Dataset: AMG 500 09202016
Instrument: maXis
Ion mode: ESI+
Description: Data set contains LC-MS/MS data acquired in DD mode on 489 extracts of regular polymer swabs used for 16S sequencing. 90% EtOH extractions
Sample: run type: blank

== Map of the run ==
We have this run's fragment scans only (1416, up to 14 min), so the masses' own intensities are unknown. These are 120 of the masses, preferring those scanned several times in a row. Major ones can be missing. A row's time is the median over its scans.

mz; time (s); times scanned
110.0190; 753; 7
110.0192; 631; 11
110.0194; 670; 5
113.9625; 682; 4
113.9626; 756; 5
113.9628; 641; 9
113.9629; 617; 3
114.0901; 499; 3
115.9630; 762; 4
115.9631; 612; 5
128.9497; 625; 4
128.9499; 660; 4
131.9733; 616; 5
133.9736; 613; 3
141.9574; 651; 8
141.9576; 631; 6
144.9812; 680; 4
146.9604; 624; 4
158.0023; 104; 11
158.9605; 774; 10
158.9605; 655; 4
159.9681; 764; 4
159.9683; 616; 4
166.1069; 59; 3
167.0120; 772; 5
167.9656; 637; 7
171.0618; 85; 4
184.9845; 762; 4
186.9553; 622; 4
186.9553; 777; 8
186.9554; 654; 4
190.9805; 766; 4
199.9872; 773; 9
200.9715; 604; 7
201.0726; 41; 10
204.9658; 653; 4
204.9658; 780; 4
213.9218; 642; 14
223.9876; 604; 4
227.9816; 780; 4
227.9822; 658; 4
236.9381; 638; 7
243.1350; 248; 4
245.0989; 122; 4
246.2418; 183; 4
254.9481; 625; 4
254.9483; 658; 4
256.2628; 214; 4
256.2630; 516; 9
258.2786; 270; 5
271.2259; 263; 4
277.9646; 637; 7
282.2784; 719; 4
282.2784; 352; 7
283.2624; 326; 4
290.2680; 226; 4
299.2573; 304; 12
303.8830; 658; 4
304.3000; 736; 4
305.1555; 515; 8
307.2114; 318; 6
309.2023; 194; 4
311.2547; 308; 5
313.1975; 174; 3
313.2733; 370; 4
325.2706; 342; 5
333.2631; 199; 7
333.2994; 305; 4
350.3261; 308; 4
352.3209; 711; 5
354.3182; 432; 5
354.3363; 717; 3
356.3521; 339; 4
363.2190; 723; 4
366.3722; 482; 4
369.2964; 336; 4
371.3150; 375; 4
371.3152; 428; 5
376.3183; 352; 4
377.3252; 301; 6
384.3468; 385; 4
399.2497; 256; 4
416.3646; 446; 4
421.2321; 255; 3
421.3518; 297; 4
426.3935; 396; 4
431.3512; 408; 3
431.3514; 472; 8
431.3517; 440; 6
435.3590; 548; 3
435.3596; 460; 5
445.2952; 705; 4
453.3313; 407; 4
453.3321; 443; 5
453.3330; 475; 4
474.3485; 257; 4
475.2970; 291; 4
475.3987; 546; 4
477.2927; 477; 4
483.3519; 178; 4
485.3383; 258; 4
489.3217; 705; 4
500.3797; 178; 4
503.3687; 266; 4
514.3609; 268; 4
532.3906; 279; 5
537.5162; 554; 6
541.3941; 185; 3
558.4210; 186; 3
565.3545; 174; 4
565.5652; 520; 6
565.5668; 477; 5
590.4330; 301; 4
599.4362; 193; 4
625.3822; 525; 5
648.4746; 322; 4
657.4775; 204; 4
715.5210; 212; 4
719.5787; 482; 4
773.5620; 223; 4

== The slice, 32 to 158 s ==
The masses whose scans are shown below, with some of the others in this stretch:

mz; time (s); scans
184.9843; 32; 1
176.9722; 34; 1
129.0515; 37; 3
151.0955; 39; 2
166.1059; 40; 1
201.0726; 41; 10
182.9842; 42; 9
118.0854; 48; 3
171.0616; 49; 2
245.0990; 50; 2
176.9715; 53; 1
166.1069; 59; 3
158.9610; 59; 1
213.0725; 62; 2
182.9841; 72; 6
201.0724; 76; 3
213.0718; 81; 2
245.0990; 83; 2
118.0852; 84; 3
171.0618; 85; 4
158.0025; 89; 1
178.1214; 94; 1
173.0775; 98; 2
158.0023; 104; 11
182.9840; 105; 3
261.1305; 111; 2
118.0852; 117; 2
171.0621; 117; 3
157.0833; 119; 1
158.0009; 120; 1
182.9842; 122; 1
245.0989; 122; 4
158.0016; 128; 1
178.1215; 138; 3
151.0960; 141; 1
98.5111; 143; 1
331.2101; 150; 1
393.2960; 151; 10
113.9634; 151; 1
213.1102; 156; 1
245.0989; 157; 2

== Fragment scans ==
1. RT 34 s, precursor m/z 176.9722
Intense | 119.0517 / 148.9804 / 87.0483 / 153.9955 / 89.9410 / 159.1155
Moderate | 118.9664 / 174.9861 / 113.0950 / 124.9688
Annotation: Ion formula probably CH7O6P2+. A better scan would help confirm this. Some main peaks are unassigned, so the spectrum may be mixed.

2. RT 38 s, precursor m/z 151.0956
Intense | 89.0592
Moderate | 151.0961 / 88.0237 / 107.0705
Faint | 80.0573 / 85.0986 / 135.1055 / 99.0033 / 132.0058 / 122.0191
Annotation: Ion formula C6H15O4+; adduct and structure open. A better scan would help confirm this.

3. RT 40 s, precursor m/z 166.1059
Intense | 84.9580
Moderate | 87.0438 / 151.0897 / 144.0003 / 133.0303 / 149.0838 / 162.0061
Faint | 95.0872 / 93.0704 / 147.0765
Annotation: No annotation.

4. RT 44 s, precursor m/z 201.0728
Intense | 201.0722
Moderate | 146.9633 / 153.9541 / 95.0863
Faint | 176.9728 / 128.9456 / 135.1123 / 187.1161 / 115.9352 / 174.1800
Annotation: Reads as inorganic or metal-containing ion. A better scan would help confirm this.

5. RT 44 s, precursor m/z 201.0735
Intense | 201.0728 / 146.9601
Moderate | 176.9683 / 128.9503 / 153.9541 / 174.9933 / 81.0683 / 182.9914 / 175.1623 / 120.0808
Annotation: Reads as inorganic or metal-containing ion. A better scan would help confirm this.

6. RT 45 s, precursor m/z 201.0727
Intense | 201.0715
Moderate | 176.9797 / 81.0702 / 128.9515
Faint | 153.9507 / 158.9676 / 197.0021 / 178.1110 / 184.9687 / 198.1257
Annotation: Reads as inorganic or metal-containing ion. A better scan would help confirm this.

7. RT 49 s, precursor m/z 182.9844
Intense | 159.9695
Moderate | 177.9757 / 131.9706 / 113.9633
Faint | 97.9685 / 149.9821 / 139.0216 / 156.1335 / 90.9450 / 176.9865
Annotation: Reads as inorganic or metal-containing ion.

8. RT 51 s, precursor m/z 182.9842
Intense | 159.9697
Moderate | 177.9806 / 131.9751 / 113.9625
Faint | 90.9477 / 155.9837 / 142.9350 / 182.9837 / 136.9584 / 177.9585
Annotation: Reads as inorganic or metal-containing ion. A better scan would help confirm this.

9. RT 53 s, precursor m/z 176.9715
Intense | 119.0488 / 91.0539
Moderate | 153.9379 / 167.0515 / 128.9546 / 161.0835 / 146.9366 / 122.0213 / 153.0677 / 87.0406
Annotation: Ion formula probably CH7O6P2+. Some main peaks are unassigned, so the spectrum may be mixed.

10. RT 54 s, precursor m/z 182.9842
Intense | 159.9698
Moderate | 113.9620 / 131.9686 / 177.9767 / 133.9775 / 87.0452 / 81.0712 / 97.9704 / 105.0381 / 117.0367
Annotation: Reads as inorganic or metal-containing ion. A better scan would help confirm this.

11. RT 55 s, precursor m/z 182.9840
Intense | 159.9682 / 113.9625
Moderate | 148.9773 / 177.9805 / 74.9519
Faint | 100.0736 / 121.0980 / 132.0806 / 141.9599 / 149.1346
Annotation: Reads as inorganic or metal-containing ion. A better scan would help confirm this.

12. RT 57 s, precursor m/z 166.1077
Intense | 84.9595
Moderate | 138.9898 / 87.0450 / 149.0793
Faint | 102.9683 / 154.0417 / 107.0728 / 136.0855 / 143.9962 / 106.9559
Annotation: Ion formula probably C6H16NO4+. A better scan would help confirm this. Some main peaks are unassigned, so the spectrum may be mixed.

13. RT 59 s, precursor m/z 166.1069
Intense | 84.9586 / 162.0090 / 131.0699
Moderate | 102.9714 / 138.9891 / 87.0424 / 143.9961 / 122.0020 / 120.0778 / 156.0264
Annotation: Ion formula probably C6H16NO4+. A better scan would help confirm this. Some main peaks are unassigned, so the spectrum may be mixed.

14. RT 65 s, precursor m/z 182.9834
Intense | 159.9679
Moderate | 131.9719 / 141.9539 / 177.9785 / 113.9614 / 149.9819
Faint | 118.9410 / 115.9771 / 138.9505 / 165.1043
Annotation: Reads as inorganic or metal-containing ion.

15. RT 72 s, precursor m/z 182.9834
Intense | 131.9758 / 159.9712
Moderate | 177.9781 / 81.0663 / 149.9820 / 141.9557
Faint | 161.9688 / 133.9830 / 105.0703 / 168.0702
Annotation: Reads as inorganic or metal-containing ion. A better scan would help confirm this.

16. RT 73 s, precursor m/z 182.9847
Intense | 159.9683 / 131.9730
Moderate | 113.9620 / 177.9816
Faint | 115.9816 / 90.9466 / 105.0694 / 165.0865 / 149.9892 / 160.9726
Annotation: Reads as inorganic or metal-containing ion. A better scan would help confirm this.

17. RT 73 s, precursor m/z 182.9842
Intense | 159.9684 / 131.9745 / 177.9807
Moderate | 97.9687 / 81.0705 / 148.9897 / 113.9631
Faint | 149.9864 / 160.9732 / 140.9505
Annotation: Reads as inorganic or metal-containing ion.

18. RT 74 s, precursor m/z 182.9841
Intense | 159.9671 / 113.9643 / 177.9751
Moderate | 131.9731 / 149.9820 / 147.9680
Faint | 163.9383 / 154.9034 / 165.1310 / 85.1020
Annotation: Reads as inorganic or metal-containing ion.

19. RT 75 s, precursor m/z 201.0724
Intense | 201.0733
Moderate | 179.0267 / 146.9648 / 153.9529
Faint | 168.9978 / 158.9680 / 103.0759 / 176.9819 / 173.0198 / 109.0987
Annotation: Reads as inorganic or metal-containing ion. A better scan would help confirm this.

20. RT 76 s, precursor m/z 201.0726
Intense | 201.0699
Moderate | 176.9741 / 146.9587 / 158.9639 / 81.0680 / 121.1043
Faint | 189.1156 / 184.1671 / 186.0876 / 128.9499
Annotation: Reads as inorganic or metal-containing ion. A better scan would help confirm this.

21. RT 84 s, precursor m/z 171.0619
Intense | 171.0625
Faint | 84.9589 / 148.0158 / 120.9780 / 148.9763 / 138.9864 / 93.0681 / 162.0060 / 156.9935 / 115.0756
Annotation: Ion formula probably C6H12NaO4+. This ion alone may not settle the call.

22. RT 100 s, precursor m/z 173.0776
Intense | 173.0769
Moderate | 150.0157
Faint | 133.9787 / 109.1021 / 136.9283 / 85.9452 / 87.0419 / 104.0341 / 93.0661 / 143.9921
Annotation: Ion formula probably C6H14NaO4+. This ion alone may not settle the call.

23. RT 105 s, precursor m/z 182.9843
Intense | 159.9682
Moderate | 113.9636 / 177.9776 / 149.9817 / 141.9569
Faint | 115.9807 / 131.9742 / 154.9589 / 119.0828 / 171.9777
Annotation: Reads as inorganic or metal-containing ion.

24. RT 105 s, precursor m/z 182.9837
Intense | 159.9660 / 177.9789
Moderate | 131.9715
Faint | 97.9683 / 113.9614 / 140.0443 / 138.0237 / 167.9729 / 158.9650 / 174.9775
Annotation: Reads as inorganic or metal-containing ion.

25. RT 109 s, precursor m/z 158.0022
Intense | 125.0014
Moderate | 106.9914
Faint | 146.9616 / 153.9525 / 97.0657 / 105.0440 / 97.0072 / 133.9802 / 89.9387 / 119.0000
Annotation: No annotation.

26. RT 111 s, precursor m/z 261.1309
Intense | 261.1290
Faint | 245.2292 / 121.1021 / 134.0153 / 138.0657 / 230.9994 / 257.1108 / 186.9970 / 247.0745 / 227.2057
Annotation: Ion formula C10H22NaO6+; adduct and structure open. This ion alone may not settle the call.

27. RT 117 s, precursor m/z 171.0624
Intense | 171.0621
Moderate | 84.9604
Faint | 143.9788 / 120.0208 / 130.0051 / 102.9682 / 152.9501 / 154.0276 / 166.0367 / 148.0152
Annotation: Ion formula probably C6H12NaO4+. This ion alone may not settle the call.

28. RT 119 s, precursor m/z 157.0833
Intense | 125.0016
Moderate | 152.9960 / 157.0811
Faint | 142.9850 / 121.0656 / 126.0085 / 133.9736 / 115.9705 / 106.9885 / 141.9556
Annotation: Ion formula probably C6H14NaO3+. This spectrum alone may not be enough to confirm it. Some main peaks are unassigned, so the spectrum may be mixed.

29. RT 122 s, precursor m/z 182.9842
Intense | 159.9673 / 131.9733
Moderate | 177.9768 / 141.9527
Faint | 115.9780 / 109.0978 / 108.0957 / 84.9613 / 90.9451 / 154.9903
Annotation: Reads as inorganic or metal-containing ion. A better scan would help confirm this.

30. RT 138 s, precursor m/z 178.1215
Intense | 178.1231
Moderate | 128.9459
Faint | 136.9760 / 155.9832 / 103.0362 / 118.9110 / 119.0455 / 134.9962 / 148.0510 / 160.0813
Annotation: Ion formula probably C11H16NO+. A better scan would help confirm this.

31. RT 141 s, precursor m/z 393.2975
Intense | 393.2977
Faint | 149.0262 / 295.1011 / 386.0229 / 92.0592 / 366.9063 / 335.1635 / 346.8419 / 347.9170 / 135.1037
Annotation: Ion formula probably C24H41O4+. A better scan would help confirm this.

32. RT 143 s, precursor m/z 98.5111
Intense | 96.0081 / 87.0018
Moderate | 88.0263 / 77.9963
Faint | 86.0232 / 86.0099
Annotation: No confident match or formula.

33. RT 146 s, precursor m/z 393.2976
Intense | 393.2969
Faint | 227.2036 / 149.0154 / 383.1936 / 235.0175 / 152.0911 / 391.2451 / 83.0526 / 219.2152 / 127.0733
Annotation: Not annotated.

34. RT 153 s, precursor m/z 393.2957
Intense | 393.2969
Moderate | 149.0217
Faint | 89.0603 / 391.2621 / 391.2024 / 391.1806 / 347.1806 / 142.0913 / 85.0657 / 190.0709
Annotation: Small ions: 89.0603 C4H9O2+, 85.0657 C5H9O+.

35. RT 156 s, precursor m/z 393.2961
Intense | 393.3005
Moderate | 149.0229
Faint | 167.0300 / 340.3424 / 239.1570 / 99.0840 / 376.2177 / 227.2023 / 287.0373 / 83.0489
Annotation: Unassigned.

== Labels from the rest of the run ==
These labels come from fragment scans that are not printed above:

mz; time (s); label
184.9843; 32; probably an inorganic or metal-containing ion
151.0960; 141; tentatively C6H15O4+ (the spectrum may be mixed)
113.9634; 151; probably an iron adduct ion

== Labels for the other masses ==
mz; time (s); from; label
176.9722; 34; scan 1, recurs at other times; tentatively CH7O6P2+ (the spectrum may be mixed) (perhaps background, or a peak's tail)
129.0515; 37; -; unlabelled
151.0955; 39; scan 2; probably C6H15O4+
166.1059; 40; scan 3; unlabelled
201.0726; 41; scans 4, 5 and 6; probably an inorganic or metal-containing ion
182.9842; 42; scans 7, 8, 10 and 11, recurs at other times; probably an inorganic or metal-containing ion (perhaps background, or a peak's tail)
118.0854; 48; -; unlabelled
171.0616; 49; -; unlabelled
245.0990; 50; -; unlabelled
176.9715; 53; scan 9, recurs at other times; tentatively CH7O6P2+ (the spectrum may be mixed) (perhaps background, or a peak's tail)
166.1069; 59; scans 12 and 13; tentatively C6H16NO4+ (the spectrum may be mixed)
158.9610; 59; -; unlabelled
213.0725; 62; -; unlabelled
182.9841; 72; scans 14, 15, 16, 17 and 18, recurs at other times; probably an inorganic or metal-containing ion (perhaps background, or a peak's tail)
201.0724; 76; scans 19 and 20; probably an inorganic or metal-containing ion
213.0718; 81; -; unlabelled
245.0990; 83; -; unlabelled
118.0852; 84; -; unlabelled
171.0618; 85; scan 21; tentatively C6H12NaO4+
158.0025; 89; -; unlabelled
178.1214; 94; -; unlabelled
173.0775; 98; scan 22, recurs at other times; tentatively C6H14NaO4+ (perhaps background, or a peak's tail)
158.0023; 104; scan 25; unlabelled
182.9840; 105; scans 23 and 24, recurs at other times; probably an inorganic or metal-containing ion (perhaps background, or a peak's tail)
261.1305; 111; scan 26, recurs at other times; probably C10H22NaO6+ (perhaps background, or a peak's tail)
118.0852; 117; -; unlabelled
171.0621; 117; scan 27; tentatively C6H12NaO4+
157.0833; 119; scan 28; tentatively C6H14NaO3+ (the spectrum may be mixed)
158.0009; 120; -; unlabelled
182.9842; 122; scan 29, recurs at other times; probably an inorganic or metal-containing ion (perhaps background, or a peak's tail)
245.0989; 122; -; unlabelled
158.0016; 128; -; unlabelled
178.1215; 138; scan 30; tentatively C11H16NO+
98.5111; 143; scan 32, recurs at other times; unlabelled (perhaps background, or a peak's tail)
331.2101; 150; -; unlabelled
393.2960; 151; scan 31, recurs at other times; tentatively C24H41O4+ (perhaps background, or a peak's tail)
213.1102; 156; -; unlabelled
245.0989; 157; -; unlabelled